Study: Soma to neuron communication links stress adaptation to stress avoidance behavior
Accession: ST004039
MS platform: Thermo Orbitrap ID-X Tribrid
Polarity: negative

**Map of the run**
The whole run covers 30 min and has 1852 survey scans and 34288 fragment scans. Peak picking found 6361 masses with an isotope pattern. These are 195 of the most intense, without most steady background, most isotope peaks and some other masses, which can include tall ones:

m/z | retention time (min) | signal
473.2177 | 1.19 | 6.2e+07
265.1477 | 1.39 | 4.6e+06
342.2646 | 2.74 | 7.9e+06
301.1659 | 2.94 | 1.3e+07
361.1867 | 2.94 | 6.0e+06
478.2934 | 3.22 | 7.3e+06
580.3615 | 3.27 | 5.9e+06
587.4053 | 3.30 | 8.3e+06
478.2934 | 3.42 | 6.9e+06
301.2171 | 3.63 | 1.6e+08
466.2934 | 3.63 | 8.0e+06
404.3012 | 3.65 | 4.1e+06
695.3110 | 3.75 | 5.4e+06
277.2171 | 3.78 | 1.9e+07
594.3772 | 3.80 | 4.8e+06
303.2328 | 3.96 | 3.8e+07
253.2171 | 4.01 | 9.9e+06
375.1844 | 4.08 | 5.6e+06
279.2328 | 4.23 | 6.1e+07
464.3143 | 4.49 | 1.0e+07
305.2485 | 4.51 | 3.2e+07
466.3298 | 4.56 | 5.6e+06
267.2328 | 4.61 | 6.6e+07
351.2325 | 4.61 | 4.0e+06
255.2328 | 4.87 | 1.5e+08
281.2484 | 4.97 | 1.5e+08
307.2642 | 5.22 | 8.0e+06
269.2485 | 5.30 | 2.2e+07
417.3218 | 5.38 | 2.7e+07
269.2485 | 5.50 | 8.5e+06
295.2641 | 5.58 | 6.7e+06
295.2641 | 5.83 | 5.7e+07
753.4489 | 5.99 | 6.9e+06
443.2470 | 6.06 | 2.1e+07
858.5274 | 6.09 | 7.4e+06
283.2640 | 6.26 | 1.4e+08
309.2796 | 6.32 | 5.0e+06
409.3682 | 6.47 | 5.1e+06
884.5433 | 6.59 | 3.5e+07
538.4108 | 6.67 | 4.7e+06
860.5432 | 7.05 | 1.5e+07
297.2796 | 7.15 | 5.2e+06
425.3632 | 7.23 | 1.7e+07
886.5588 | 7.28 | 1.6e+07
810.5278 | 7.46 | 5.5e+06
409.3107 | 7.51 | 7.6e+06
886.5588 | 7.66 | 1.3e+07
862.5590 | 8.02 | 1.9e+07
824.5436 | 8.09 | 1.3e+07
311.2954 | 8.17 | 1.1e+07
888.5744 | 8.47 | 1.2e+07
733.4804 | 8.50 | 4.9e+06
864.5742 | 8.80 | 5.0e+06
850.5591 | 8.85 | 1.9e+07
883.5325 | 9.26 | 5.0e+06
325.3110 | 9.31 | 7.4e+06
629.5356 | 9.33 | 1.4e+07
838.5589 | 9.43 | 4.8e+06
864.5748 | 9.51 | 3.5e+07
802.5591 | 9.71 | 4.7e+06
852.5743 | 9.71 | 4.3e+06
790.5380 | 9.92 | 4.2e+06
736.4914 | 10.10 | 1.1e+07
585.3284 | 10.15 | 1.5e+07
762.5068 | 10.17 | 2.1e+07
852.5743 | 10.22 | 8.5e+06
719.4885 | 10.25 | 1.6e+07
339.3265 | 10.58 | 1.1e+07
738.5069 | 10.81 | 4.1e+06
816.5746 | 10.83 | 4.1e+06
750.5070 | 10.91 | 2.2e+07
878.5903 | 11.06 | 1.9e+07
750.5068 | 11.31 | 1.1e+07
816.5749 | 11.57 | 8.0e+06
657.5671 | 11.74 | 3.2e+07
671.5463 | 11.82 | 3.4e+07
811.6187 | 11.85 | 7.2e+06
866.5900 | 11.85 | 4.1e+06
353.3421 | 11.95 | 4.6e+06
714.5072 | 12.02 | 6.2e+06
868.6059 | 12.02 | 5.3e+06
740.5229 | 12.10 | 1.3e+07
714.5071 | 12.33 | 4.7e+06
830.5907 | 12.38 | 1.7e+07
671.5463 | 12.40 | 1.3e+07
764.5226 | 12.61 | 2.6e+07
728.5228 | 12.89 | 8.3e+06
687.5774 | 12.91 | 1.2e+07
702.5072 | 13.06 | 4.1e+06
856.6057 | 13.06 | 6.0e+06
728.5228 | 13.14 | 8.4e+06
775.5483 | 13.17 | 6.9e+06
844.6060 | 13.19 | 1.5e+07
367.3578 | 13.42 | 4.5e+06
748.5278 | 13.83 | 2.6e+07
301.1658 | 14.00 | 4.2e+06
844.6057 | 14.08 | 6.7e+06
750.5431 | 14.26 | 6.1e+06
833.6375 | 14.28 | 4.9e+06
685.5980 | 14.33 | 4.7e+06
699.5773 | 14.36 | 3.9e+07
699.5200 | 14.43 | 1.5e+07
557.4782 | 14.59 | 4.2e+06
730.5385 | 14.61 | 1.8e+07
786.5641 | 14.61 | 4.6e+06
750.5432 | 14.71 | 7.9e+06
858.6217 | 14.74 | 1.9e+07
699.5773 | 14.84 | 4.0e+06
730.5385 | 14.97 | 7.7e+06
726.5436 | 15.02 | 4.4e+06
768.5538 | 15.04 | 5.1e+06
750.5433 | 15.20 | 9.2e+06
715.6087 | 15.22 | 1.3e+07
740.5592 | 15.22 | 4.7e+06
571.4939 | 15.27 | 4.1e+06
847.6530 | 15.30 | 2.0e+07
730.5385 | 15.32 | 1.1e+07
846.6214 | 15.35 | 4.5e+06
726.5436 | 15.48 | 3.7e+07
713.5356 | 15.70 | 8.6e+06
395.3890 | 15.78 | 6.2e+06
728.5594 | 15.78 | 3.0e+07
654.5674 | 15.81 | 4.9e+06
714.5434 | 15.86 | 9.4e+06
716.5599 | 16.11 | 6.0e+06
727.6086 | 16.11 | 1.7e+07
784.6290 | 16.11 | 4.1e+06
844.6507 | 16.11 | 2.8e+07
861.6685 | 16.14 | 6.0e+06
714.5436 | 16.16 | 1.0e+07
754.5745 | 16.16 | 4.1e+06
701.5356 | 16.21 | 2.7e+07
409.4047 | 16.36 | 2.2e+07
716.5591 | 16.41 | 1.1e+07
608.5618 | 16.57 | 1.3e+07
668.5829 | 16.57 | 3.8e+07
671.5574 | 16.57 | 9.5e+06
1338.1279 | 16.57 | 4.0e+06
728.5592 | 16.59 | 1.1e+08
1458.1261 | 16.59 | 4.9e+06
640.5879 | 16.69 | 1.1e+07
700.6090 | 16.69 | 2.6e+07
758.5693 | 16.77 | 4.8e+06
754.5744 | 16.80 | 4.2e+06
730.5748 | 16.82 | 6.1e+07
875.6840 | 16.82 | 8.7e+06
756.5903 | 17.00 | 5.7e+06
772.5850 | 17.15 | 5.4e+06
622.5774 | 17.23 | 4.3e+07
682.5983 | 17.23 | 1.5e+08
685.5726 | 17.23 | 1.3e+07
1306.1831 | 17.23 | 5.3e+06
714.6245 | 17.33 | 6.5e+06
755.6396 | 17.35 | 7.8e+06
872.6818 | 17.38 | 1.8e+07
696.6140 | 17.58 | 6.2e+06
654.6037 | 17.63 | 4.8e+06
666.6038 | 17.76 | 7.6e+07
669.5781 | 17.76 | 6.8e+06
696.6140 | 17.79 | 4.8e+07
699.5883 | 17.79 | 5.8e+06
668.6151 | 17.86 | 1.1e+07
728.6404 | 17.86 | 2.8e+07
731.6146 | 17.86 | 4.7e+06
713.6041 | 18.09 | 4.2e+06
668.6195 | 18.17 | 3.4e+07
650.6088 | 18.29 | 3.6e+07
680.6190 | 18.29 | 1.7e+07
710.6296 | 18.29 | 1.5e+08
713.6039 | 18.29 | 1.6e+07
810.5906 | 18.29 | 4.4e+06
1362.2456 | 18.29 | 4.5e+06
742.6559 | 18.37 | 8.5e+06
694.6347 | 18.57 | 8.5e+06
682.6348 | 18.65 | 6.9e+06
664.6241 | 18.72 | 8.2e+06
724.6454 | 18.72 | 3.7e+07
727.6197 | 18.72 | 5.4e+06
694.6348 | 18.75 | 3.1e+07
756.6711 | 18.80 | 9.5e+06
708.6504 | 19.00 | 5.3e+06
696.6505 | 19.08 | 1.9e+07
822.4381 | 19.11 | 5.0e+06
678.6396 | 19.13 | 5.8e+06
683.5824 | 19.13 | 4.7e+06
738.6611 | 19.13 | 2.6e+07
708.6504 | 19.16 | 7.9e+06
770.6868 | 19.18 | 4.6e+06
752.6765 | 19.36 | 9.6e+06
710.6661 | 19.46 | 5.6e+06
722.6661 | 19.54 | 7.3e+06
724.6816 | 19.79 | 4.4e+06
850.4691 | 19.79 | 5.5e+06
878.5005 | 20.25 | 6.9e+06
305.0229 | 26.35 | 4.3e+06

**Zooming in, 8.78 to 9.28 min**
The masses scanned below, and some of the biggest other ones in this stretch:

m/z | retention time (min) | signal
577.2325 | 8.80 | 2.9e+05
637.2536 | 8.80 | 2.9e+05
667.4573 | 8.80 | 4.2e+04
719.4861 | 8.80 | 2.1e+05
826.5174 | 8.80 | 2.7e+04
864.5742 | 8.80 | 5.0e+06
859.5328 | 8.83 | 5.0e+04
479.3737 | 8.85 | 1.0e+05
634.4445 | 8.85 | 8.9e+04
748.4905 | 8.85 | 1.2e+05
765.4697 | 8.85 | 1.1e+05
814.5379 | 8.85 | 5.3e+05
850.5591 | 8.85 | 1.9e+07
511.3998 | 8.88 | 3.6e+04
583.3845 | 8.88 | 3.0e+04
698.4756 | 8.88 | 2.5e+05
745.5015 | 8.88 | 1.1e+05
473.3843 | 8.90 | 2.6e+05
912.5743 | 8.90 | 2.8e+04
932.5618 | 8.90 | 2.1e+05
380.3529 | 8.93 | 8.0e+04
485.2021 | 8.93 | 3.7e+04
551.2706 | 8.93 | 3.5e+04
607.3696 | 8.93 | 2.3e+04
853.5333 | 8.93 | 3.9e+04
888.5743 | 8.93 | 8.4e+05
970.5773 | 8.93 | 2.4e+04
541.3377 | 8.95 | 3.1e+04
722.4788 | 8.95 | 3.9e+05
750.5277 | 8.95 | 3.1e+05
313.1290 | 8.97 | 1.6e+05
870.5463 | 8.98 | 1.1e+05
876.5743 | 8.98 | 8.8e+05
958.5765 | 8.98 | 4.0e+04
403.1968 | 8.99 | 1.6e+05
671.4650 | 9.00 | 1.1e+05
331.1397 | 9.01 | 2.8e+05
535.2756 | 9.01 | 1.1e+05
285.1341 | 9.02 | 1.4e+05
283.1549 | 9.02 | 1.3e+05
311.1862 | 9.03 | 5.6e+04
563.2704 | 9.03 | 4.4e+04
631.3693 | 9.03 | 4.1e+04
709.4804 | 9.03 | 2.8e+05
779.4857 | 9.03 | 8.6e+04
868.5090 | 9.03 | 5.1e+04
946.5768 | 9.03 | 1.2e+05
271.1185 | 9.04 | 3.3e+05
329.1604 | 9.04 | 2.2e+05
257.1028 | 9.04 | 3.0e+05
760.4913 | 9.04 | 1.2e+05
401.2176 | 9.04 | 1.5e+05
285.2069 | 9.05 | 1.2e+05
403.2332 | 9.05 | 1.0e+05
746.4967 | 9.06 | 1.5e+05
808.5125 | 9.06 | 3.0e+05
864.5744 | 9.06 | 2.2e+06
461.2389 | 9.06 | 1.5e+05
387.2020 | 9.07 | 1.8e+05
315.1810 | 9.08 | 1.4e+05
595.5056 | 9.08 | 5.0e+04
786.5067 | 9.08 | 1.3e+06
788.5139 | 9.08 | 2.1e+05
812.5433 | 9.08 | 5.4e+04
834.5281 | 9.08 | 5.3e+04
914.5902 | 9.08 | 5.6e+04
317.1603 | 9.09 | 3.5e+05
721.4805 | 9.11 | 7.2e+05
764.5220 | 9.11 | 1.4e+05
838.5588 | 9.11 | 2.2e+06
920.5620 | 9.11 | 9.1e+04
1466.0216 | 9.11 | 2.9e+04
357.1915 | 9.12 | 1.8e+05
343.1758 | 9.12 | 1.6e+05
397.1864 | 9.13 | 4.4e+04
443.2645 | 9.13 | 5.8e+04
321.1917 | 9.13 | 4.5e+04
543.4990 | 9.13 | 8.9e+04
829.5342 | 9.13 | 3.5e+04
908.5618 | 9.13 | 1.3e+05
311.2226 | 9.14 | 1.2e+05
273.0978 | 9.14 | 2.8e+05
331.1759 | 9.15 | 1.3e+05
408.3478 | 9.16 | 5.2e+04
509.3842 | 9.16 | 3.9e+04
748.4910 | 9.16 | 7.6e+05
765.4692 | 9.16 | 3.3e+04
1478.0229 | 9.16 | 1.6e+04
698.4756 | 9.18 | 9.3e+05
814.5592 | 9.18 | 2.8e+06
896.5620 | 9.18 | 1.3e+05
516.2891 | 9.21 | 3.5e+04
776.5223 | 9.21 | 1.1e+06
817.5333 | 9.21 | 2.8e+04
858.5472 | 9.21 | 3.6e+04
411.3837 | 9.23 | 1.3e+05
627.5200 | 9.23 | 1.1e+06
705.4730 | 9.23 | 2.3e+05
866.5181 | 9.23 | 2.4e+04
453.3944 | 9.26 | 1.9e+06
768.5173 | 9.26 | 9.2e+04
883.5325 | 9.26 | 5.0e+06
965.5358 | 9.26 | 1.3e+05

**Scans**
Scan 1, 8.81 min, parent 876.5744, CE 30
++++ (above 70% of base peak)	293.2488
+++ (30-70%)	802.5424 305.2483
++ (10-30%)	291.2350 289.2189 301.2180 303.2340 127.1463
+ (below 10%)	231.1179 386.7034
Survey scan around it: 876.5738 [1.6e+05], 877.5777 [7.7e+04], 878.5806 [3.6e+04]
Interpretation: Lipid: PC 19:2_20:5 (C47H80NO8P, [M+CH3COO]-).
Assigned peaks: m/z 231.1179 C18H15- | m/z 293.2488 C19H33O2- | m/z 301.2180 C20H29O2- | m/z 305.2483 C20H33O2-

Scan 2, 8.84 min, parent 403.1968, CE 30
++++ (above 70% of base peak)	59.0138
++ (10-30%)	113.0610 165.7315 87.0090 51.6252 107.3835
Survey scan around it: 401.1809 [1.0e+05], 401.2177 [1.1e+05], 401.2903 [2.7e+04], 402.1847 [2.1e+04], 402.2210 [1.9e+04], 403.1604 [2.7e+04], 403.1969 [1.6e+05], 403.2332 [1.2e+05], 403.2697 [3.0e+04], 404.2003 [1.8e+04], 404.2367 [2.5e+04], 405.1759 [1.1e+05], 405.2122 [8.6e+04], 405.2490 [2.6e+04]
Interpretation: Ion formula C19H31O9-; adduct and structure open. The spectrum may be mixed.
Assigned peaks: m/z 59.0138 C2H3O2- | m/z 87.0090 C3H3O3- | m/z 113.0610 C6H9O2-

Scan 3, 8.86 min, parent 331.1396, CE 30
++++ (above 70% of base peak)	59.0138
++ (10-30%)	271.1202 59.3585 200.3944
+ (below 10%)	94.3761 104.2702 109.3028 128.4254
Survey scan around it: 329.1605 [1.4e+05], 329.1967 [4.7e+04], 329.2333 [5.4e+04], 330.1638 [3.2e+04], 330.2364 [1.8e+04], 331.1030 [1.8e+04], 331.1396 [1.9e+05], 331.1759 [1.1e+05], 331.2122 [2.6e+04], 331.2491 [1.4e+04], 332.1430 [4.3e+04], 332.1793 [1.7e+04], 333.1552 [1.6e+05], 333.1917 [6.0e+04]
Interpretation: Ion formula C15H23O8-; adduct and structure open.
Assigned peaks: m/z 59.0138 C2H3O2-

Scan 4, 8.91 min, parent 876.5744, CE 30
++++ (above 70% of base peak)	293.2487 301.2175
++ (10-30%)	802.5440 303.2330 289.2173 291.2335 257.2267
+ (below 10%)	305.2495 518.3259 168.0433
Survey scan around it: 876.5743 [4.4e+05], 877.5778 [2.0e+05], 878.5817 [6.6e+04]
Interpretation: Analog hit: PC 38:7 | [M+CH3COO]- | delta +14.0157 | +CH2. Ion C49H83NO10P-, neutral C47H80NO8P. The link is tentative.
Assigned peaks: m/z 168.0433 C4H11NO4P- | m/z 257.2267 C19H29- | m/z 291.2335 C19H31O2- | m/z 293.2487 C19H33O2- | m/z 301.2175 C20H29O2- | m/z 303.2330 C20H31O2- | m/z 305.2495 C20H33O2- | m/z 518.3259 C26H49NO7P-

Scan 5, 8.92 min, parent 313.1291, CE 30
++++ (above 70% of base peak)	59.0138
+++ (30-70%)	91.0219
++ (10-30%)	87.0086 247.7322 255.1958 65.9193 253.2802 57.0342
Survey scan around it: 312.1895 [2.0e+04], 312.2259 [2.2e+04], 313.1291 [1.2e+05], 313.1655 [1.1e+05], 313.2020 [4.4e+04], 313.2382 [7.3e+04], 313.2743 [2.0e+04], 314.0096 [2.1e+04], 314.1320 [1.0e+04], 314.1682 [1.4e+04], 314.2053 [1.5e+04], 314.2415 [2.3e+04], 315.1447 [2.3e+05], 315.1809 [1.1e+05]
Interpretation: Best ion formula, uncertain: C15H21O7-. A better scan would help confirm this. The spectrum may be mixed.
Assigned peaks: m/z 57.0342 C3H5O- | m/z 59.0138 C2H3O2- | m/z 87.0086 C3H3O3-

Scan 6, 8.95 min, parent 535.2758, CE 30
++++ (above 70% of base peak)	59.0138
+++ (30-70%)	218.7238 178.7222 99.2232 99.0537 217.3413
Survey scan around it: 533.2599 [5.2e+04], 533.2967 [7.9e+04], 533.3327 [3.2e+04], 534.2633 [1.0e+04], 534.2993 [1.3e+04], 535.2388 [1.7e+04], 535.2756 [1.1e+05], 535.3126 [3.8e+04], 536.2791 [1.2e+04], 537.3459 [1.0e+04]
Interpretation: Best ion formula, uncertain: C25H43O12-. Another ion of the same compound would help confirm this. Some main peaks are unassigned, so the spectrum may be mixed.

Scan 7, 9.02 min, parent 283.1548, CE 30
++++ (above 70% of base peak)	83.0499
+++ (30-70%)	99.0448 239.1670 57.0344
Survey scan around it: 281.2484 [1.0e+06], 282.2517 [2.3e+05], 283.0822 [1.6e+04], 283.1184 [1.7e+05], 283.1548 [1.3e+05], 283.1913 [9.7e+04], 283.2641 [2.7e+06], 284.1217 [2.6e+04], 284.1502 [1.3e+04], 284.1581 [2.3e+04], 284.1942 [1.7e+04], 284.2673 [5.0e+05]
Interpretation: Ion formula C15H23O5-; adduct and structure open.
Assigned peaks: m/z 57.0344 C3H5O- | m/z 83.0499 C5H7O- | m/z 99.0448 C5H7O2-

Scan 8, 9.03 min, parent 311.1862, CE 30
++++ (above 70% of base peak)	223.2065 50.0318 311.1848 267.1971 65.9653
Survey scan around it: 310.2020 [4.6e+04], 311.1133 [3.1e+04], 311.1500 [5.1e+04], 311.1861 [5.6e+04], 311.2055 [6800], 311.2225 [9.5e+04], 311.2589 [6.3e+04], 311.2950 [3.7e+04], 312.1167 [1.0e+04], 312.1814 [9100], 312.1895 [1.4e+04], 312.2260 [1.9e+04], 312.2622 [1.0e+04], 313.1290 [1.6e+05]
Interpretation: Ion C17H27O5-, likely [M-H]- of C17H28O5; structure open. The spectrum may be mixed.
Assigned peaks: m/z 223.2065 C15H27O- | m/z 267.1971 C16H27O3- | m/z 311.1848 C17H27O5- precursor
Ranked candidates for C17H28O5 [M-H]-: COC(C)(C)CCCC(C)CC=C(C(=O)O)C(C)=CC(=O)O 48% | not listed 52%

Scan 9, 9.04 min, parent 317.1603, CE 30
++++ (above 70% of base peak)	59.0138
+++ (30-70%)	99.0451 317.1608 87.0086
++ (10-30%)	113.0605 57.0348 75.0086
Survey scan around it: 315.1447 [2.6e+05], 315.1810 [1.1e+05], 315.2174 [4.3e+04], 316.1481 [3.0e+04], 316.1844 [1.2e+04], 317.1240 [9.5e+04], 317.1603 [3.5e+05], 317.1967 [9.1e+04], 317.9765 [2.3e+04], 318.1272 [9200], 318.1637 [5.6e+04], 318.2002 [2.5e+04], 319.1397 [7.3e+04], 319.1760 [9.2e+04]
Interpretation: Ion formula C15H25O7-; adduct and structure open.
Assigned peaks: m/z 57.0348 C3H5O- | m/z 59.0138 C2H3O2- | m/z 75.0086 C2H3O3- | m/z 87.0086 C3H3O3- | m/z 99.0451 C5H7O2- | m/z 113.0605 C6H9O2- | m/z 317.1608 C15H25O7- precursor

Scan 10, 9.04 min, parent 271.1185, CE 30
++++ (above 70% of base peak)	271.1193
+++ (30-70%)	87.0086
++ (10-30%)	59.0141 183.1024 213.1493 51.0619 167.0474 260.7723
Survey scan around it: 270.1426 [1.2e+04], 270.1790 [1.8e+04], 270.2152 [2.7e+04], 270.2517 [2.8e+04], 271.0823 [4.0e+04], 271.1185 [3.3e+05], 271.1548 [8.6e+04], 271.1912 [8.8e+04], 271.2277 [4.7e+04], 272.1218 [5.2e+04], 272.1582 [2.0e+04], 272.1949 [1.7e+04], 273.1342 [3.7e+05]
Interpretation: Ion formula C13H19O6-; adduct and structure open. A better scan would help confirm this.
Assigned peaks: m/z 59.0141 C2H3O2- | m/z 87.0086 C3H3O3- | m/z 183.1024 C10H15O3- | m/z 271.1193 C13H19O6- precursor

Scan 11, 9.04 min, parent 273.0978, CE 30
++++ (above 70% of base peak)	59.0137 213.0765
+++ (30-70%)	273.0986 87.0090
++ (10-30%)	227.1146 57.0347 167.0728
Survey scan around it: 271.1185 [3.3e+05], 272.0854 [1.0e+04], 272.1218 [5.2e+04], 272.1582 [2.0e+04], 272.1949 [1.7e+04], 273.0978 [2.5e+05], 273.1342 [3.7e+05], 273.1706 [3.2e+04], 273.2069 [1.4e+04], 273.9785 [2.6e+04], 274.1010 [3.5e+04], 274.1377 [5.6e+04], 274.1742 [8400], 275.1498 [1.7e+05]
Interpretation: Ion formula C12H17O7-; adduct and structure open.
Assigned peaks: m/z 57.0347 C3H5O- | m/z 59.0137 C2H3O2- | m/z 87.0090 C3H3O3- | m/z 213.0765 C10H13O5- | m/z 273.0986 C12H17O7- precursor

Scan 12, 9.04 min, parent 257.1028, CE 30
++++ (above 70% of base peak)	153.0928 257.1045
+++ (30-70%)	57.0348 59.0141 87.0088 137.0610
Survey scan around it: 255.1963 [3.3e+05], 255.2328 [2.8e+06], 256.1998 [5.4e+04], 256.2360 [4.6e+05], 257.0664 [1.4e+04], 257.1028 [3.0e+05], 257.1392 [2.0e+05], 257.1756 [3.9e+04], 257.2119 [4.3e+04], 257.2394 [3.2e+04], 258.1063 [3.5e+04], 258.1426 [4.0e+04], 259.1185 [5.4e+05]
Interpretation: Ion formula C12H17O6-; adduct and structure open.
Assigned peaks: m/z 57.0348 C3H5O- | m/z 59.0141 C2H3O2- | m/z 87.0088 C3H3O3- | m/z 137.0610 C8H9O2- | m/z 153.0928 C9H13O2- | m/z 257.1045 C12H17O6- precursor

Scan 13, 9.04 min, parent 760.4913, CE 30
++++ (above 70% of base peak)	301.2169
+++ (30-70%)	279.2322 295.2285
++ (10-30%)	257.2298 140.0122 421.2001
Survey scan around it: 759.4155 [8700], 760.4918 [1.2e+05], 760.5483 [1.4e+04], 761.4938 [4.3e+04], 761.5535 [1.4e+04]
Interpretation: phosphatidylethanolamine; PE 18:2_20:5; C43H72NO8P; [M-H]-.
Assigned peaks: m/z 140.0122 C2H7NO4P- | m/z 279.2322 C18H31O2- | m/z 295.2285 C18H31O3- | m/z 301.2169 C20H29O2- | m/z 421.2001 C19H34O8P-

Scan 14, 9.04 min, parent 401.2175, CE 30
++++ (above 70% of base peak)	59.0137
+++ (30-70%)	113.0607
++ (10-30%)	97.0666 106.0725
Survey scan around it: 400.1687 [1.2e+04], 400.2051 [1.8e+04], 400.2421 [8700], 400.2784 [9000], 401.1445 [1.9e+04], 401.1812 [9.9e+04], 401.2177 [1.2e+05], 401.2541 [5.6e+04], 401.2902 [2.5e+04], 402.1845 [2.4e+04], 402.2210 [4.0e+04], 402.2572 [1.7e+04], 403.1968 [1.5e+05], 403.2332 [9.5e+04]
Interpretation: Ion formula C20H33O8-; adduct and structure open.
Assigned peaks: m/z 59.0137 C2H3O2- | m/z 97.0666 C6H9O- | m/z 113.0607 C6H9O2-

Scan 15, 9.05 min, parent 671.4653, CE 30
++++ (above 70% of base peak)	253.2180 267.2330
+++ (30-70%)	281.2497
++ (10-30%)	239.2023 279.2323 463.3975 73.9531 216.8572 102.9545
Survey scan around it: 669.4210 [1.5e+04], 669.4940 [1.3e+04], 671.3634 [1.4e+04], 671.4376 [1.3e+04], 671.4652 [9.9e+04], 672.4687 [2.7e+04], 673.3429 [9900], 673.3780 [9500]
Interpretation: Ion C37H68O8P-, likely [M-H]- of C37H69O8P; structure open. Likely class: Glycerophospholipids.
Assigned peaks: m/z 239.2023 C15H27O2- | m/z 253.2180 C16H29O2- | m/z 267.2330 C17H31O2- | m/z 279.2323 C18H31O2-

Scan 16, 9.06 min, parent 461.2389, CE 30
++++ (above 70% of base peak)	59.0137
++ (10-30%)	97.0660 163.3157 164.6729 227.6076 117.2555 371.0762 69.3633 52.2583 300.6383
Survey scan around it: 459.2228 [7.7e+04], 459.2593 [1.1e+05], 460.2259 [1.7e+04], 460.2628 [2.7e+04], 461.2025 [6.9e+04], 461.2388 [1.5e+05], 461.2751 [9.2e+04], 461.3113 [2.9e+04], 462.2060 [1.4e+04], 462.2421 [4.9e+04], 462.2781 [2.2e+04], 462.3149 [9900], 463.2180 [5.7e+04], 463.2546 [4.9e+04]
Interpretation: Best ion formula, uncertain: C22H37O10-. The spectrum may be mixed.
Assigned peaks: m/z 59.0137 C2H3O2- | m/z 97.0660 C6H9O-

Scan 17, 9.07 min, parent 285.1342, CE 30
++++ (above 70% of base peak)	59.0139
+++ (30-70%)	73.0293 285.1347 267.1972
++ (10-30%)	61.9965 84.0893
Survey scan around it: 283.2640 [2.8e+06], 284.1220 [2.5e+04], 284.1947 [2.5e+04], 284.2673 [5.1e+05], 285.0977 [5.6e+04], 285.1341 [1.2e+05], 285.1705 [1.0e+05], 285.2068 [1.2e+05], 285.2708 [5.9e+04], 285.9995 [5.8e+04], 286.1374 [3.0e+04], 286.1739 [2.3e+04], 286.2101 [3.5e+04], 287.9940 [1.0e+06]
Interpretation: Best ion formula, uncertain: C14H21O6-. The spectrum may be mixed.
Assigned peaks: m/z 59.0139 C2H3O2- | m/z 73.0293 C3H5O2- | m/z 285.1347 C14H21O6- precursor

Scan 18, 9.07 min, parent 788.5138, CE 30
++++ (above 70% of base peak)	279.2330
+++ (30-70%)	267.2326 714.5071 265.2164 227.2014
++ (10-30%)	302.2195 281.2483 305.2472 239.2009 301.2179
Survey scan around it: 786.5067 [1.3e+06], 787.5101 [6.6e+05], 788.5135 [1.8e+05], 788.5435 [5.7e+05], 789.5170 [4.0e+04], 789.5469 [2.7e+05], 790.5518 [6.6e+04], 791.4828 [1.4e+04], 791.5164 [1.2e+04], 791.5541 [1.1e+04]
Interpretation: Probably PE 40:8, C45H74NO8P, as [M-H]-. What was isolated is the M+2 isotope of that ion. The spectrum may be mixed.

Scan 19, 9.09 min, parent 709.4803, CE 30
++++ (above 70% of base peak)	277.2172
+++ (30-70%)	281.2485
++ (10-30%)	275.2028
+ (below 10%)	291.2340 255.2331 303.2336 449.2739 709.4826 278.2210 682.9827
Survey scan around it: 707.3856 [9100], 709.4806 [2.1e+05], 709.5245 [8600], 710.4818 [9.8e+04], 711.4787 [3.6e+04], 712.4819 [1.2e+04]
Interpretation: Ion C40H70O8P-, likely [M-H]- of C40H71O8P; structure open. Likely class: Glycerophospholipids.
Assigned peaks: m/z 255.2331 C16H31O2- | m/z 277.2172 C18H29O2- | m/z 281.2485 C18H33O2- | m/z 303.2336 C20H31O2- | m/z 709.4826 C40H70O8P- precursor
Ranked candidates for C40H71O8P [M-H]-: CCC=CCC=CCC=CCCCCCCCC(=O)OC(COC(=O)CCCCCCCC=CCCCCCCCC)COP(=O)(O)OC 48% | not listed 52%

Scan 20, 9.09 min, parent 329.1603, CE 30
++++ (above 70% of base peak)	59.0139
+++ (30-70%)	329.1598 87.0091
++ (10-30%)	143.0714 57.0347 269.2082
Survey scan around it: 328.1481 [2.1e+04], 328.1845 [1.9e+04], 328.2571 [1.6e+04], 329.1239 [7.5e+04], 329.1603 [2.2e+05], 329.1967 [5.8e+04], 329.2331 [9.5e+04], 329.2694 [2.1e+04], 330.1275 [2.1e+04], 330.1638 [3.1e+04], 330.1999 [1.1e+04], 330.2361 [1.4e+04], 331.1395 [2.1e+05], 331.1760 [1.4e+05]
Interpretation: Ion formula C16H25O7-; adduct and structure open.
Assigned peaks: m/z 57.0347 C3H5O- | m/z 59.0139 C2H3O2- | m/z 87.0091 C3H3O3- | m/z 143.0714 C7H11O3- | m/z 329.1598 C16H25O7- precursor

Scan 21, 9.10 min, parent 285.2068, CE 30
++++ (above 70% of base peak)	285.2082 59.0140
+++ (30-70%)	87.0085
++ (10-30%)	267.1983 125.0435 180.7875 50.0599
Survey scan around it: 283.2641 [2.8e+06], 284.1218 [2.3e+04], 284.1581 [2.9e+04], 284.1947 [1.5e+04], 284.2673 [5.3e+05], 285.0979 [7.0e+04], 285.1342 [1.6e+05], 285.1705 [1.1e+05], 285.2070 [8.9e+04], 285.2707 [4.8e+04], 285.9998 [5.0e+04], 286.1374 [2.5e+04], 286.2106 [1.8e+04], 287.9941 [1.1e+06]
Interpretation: Ion formula C16H29O4-; adduct and structure open. A better scan would help confirm this. The spectrum may be mixed.
Assigned peaks: m/z 59.0140 C2H3O2- | m/z 87.0085 C3H3O3- | m/z 285.2082 C16H29O4- precursor

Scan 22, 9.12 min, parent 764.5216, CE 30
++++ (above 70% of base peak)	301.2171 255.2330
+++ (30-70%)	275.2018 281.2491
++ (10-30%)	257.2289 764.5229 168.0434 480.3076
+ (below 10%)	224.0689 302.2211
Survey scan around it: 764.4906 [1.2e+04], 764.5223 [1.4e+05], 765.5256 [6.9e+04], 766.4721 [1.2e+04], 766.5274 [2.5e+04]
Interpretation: Ion formula C43H75NO8P-; adduct and structure open. Likely class: Glycerophospholipids.
Assigned peaks: m/z 168.0434 C4H11NO4P- | m/z 224.0689 C7H15NO5P- | m/z 255.2330 C16H31O2- | m/z 275.2018 C18H27O2- | m/z 281.2491 C18H33O2- | m/z 301.2171 C20H29O2- | m/z 764.5229 C43H75NO8P- precursor

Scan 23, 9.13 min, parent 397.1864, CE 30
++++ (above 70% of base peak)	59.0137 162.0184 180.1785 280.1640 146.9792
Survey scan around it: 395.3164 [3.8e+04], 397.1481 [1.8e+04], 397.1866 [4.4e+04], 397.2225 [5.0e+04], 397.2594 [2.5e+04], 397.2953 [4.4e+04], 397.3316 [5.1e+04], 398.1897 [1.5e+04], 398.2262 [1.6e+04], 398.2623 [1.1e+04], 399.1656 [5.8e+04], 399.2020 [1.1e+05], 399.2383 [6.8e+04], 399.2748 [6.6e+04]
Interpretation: Best ion formula, uncertain: C20H29O8-. Another ion of the same compound would help confirm this. The spectrum may be mixed.

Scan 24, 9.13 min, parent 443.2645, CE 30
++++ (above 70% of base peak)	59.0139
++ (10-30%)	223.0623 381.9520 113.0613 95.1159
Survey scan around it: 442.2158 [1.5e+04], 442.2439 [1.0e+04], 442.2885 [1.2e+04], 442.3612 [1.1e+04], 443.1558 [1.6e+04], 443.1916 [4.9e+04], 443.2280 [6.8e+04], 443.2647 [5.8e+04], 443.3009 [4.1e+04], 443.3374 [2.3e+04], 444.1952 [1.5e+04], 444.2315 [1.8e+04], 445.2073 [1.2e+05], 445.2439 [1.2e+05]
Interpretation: Best ion formula, uncertain: C23H39O8-. The spectrum may be mixed.
Assigned peaks: m/z 59.0139 C2H3O2- | m/z 113.0613 C6H9O2-

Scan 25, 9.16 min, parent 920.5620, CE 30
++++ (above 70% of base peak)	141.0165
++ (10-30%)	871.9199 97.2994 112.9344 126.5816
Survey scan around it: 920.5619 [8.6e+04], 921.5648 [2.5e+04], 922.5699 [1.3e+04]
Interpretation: Best ion formula, uncertain: C48H84NNaO12P-. Another ion of the same compound would help confirm this.
Assigned peaks: m/z 141.0165 C4H6NaO4-

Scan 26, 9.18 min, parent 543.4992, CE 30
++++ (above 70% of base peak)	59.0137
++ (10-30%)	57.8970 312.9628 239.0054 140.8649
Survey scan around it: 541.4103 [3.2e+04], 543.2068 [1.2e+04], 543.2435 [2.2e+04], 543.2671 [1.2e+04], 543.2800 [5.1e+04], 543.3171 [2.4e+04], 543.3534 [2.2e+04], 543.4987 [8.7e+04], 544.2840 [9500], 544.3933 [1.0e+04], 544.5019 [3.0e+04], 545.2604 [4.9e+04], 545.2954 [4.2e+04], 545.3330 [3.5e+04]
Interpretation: Ranked ion formulas (unconfirmed): C33H67O5-, score 0.34. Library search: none. The spectrum may be mixed.

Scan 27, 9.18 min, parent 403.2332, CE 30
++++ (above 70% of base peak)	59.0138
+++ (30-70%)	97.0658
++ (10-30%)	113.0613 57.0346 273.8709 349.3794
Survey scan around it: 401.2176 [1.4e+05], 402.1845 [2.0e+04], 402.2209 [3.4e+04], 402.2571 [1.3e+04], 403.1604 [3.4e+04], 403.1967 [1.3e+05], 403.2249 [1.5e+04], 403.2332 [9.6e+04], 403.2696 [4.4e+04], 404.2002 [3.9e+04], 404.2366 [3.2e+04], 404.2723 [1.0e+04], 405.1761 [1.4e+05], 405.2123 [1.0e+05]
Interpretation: Ion formula C20H35O8-; adduct and structure open.
Assigned peaks: m/z 57.0346 C3H5O- | m/z 59.0138 C2H3O2- | m/z 97.0658 C6H9O- | m/z 113.0613 C6H9O2-

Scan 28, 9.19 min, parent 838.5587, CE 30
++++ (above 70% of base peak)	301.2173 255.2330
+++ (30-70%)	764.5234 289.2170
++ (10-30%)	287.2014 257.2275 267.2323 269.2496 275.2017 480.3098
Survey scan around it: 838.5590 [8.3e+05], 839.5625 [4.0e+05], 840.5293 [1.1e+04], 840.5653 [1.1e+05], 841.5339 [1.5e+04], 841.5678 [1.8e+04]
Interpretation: PC 16:0_20:5, C44H78NO8P, [M+CH3COO]-; phosphatidylcholine by its class-specific fragments.
Assigned peaks: m/z 255.2330 C16H31O2- | m/z 257.2275 C19H29- | m/z 267.2323 C17H31O2- | m/z 275.2017 C18H27O2- | m/z 287.2014 C19H27O2- | m/z 289.2170 C19H29O2- | m/z 301.2173 C20H29O2- | m/z 480.3098 C23H47NO7P- | m/z 764.5234 C43H75NO8P-

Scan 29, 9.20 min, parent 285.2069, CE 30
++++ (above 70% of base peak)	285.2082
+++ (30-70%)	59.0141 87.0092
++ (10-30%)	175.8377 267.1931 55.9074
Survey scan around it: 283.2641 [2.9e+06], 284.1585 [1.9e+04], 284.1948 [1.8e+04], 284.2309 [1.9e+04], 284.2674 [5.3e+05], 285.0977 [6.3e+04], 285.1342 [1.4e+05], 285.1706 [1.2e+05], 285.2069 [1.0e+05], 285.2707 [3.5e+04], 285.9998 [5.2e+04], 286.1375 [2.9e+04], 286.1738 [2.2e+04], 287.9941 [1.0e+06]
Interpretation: Ion formula C16H29O4-; adduct and structure open.
Assigned peaks: m/z 59.0141 C2H3O2- | m/z 87.0092 C3H3O3- | m/z 285.2082 C16H29O4- precursor

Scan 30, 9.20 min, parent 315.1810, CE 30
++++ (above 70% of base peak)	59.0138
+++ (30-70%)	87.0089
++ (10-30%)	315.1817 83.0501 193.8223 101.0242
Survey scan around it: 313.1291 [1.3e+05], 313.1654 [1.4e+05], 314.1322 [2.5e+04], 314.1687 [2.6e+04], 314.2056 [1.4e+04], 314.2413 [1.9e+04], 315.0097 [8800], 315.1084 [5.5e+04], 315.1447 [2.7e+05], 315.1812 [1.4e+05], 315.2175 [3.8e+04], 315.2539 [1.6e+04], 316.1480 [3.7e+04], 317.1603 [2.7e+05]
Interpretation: Ion formula C16H27O6-; adduct and structure open.
Assigned peaks: m/z 59.0138 C2H3O2- | m/z 83.0501 C5H7O- | m/z 87.0089 C3H3O3- | m/z 101.0242 C4H5O3- | m/z 315.1817 C16H27O6- precursor

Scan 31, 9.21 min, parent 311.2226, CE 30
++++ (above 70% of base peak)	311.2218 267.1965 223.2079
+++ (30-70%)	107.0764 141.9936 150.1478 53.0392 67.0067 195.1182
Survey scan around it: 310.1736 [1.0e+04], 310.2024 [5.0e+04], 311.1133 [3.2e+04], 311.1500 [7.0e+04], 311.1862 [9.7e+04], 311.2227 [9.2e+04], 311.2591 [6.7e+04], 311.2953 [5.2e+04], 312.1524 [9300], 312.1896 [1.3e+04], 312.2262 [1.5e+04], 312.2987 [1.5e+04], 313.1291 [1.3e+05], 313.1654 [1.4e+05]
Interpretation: Best ion formula, uncertain: C18H31O4-. The spectrum may be mixed.

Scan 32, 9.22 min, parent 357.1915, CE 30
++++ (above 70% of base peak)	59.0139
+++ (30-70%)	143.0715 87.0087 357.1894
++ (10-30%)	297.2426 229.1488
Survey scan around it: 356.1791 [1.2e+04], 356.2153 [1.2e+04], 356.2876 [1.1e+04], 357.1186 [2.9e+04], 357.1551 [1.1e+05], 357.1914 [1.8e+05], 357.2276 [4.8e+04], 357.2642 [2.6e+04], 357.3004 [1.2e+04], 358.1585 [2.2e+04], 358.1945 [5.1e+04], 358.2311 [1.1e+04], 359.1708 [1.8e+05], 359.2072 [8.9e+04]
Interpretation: Ion formula C18H29O7-; adduct and structure open.
Assigned peaks: m/z 59.0139 C2H3O2- | m/z 87.0087 C3H3O3- | m/z 143.0715 C7H11O3- | m/z 357.1894 C18H29O7- precursor

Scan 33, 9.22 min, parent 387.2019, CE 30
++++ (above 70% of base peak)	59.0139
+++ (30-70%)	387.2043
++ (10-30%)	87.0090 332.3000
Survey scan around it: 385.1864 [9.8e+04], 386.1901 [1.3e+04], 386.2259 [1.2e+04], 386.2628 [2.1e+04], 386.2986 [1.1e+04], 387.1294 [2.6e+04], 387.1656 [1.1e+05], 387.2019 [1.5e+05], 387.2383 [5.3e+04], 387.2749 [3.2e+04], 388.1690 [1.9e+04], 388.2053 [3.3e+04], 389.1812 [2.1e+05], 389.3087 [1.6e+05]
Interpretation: Ion formula C19H31O8-; adduct and structure open.
Assigned peaks: m/z 59.0139 C2H3O2- | m/z 87.0090 C3H3O3- | m/z 387.2043 C19H31O8- precursor

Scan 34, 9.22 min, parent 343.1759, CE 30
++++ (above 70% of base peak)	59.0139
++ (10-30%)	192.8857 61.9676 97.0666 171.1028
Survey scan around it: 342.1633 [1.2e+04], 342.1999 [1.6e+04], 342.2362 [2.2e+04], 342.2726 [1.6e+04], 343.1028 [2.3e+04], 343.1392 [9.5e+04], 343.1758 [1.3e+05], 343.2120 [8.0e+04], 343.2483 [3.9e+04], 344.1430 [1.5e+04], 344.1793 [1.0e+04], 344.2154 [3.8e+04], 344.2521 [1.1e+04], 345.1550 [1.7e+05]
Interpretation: Ion formula C17H27O7-; adduct and structure open.
Assigned peaks: m/z 59.0139 C2H3O2- | m/z 97.0666 C6H9O- | m/z 171.1028 C9H15O3-

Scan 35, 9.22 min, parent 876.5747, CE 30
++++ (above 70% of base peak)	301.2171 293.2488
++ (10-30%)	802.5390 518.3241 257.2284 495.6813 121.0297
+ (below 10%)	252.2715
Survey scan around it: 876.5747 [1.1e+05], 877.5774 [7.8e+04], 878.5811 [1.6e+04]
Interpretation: [M+CH3COO]- of PC 19:2_20:5, C47H80NO8P (rule-based lipid annotation).
Assigned peaks: m/z 121.0297 C7H5O2- | m/z 257.2284 C19H29- | m/z 293.2488 C19H33O2- | m/z 301.2171 C20H29O2- | m/z 518.3241 C26H49NO7P- | m/z 802.5390 C46H77NO8P-

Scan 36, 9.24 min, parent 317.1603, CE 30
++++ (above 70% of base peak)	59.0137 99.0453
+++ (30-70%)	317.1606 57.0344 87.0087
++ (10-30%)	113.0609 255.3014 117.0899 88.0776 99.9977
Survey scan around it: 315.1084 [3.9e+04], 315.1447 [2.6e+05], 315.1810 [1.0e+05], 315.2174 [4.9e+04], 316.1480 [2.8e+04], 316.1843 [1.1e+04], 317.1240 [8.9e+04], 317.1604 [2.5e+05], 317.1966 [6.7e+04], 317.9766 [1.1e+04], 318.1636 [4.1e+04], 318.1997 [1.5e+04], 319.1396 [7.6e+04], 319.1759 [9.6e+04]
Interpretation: Ion formula C15H25O7-; adduct and structure open.
Assigned peaks: m/z 57.0344 C3H5O- | m/z 59.0137 C2H3O2- | m/z 87.0087 C3H3O3- | m/z 99.0453 C5H7O2- | m/z 113.0609 C6H9O2- | m/z 317.1606 C15H25O7- precursor

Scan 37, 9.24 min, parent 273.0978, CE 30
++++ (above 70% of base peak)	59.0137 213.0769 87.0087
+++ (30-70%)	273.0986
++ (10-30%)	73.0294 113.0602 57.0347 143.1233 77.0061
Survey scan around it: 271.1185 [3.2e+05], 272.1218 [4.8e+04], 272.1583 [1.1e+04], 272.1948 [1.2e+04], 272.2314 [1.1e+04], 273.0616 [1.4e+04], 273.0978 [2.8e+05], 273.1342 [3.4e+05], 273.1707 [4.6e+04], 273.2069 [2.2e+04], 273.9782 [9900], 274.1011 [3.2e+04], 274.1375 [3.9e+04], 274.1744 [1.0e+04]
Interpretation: Ion formula C12H17O7-; adduct and structure open.
Assigned peaks: m/z 57.0347 C3H5O- | m/z 59.0137 C2H3O2- | m/z 73.0294 C3H5O2- | m/z 87.0087 C3H3O3- | m/z 113.0602 C6H9O2- | m/z 213.0769 C10H13O5- | m/z 273.0986 C12H17O7- precursor

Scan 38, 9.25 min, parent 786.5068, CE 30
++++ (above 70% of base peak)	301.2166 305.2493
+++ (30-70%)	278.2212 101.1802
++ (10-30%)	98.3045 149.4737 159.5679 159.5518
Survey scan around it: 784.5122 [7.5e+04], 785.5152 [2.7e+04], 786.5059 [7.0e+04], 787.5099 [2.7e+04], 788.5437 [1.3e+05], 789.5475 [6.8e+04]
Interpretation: Probably PE 40:8, C45H74NO8P, as [M-H]-.
Assigned peaks: m/z 301.2166 C20H29O2- | m/z 305.2493 C20H33O2-

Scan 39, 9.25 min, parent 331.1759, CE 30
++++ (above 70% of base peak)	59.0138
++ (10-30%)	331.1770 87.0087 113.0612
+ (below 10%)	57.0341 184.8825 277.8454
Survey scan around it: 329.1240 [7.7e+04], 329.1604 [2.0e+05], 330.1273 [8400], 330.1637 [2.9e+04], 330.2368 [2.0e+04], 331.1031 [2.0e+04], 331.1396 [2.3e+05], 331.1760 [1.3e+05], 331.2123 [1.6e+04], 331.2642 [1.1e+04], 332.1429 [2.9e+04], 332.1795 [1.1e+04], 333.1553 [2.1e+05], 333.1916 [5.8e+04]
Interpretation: Ion formula C16H27O7-; adduct and structure open.
Assigned peaks: m/z 57.0341 C3H5O- | m/z 59.0138 C2H3O2- | m/z 87.0087 C3H3O3- | m/z 113.0612 C6H9O2- | m/z 331.1770 C16H27O7- precursor

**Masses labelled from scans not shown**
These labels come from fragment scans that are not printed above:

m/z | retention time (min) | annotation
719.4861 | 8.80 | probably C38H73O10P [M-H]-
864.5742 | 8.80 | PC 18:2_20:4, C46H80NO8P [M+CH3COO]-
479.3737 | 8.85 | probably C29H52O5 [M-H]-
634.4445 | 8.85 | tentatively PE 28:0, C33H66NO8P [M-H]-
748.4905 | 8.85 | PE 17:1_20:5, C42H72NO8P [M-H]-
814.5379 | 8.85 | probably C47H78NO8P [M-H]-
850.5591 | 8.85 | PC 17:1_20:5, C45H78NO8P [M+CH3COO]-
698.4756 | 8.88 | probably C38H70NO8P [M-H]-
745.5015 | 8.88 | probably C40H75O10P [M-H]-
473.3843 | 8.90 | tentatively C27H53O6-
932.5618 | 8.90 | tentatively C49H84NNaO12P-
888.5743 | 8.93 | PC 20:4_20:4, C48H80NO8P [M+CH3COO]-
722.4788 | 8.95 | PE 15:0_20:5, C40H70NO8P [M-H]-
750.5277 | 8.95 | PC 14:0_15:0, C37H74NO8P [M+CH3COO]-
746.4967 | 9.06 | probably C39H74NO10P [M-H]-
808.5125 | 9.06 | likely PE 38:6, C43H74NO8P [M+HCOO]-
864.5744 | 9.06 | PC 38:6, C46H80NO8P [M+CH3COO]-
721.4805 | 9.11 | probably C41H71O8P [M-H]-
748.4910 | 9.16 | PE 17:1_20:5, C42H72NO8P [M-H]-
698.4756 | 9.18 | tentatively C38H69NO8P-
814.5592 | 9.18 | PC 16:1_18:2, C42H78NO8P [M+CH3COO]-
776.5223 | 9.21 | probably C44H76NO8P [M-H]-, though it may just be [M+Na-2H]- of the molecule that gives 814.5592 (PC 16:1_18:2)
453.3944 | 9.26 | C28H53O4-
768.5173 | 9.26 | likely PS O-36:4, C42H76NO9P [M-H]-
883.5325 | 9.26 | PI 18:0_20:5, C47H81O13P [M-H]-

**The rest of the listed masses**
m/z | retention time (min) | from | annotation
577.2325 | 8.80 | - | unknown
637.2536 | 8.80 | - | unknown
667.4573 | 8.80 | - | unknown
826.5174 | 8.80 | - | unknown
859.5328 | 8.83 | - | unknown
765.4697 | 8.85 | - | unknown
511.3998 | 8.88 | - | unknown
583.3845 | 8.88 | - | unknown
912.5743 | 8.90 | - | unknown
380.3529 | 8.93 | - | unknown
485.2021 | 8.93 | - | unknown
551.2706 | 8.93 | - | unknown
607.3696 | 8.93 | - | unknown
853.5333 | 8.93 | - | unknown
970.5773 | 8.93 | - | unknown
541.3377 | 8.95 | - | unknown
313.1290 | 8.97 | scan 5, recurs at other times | tentatively C15H21O7- (the spectrum may be mixed) (perhaps background, or a peak's tail)
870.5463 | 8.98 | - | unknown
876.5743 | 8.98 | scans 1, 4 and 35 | PC 19:2_20:5, C47H80NO8P [M+CH3COO]-
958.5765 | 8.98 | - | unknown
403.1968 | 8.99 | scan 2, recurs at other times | C19H31O9- (the spectrum may be mixed) (perhaps background, or a peak's tail)
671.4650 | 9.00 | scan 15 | probably C37H69O8P [M-H]-
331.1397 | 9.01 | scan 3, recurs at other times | C15H23O8- (perhaps background, or a peak's tail)
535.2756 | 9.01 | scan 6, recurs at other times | tentatively C25H43O12- (the spectrum may be mixed) (perhaps background, or a peak's tail)
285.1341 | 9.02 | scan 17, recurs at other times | tentatively C14H21O6- (the spectrum may be mixed) (perhaps background, or a peak's tail)
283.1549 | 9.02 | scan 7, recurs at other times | C15H23O5- (perhaps background, or a peak's tail)
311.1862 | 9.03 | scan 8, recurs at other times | probably C17H28O5 [M-H]- (the spectrum may be mixed) (perhaps background, or a peak's tail)
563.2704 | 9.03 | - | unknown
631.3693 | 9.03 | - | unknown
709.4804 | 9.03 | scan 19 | probably C40H71O8P [M-H]-
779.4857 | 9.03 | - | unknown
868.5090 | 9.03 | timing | probably [M-H+CH3COONa]- of the molecule that gives 786.5067 (likely PE 40:8)
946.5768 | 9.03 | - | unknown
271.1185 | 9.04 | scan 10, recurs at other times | probably C13H19O6- (perhaps background, or a peak's tail)
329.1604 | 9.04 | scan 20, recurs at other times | C16H25O7- (perhaps background, or a peak's tail)
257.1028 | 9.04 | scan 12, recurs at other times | C12H17O6- (perhaps background, or a peak's tail)
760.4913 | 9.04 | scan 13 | PE 18:2_20:5, C43H72NO8P [M-H]-
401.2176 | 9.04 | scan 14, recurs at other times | C20H33O8- (perhaps background, or a peak's tail)
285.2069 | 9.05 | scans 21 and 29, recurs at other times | probably C16H29O4- (the spectrum may be mixed) (perhaps background, or a peak's tail)
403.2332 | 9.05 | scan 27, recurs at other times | C20H35O8- (perhaps background, or a peak's tail)
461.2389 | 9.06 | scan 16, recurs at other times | tentatively C22H37O10- (the spectrum may be mixed) (perhaps background, or a peak's tail)
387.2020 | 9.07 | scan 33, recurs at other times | C19H31O8- (perhaps background, or a peak's tail)
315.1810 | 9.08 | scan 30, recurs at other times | C16H27O6- (perhaps background, or a peak's tail)
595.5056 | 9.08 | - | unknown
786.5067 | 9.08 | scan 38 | likely PE 40:8, C45H74NO8P [M-H]-
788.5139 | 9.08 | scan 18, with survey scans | probably an isotope peak of 786.5067
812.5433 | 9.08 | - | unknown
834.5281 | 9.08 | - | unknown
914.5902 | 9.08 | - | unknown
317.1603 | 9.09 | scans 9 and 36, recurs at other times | C15H25O7- (perhaps background, or a peak's tail)
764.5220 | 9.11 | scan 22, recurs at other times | C43H75NO8P- (perhaps background, or a peak's tail)
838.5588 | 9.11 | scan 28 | PC 16:0_20:5, C44H78NO8P [M+CH3COO]-
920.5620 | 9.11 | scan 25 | tentatively C48H84NNaO12P-
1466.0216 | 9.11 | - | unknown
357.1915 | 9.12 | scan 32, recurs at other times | C18H29O7- (perhaps background, or a peak's tail)
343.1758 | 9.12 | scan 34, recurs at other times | C17H27O7- (perhaps background, or a peak's tail)
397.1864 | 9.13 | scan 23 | tentatively C20H29O8- (the spectrum may be mixed)
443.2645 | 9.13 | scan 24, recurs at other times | tentatively C23H39O8- (the spectrum may be mixed) (perhaps background, or a peak's tail)
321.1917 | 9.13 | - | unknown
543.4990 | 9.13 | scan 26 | unknown
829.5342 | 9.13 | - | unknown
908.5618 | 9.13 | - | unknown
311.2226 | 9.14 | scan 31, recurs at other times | tentatively C18H31O4- (the spectrum may be mixed) (perhaps background, or a peak's tail)
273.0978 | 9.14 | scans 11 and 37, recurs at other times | C12H17O7- (perhaps background, or a peak's tail)
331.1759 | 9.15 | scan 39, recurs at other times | C16H27O7- (perhaps background, or a peak's tail)
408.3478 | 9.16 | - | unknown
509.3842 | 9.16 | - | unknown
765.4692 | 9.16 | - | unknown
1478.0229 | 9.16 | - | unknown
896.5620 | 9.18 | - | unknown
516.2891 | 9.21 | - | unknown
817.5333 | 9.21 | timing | probably [M+NO3]- of the molecule that gives 814.5592 (PC 16:1_18:2)
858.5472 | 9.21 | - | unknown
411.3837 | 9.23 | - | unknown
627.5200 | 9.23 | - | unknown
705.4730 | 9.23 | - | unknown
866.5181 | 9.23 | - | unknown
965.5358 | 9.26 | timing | probably [M-H+CH3COONa]- of the molecule that gives 883.5325 (PI 18:0_20:5)

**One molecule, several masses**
- At 9.08 min, 2 masses probably come from one molecule, likely PE 40:8 (C45H74NO8P): 786.5067 [M-H]- and 868.5090 [M-H+CH3COONa]-.
- At 9.18 min, 2 masses probably come from one molecule, PC 16:1_18:2 (C42H78NO8P): 814.5592 [M+CH3COO]- and 817.5333 [M+NO3]-.
- At 9.26 min, 2 masses probably come from one molecule, PI 18:0_20:5 (C47H81O13P): 883.5325 [M-H]- and 965.5358 [M-H+CH3COONa]-.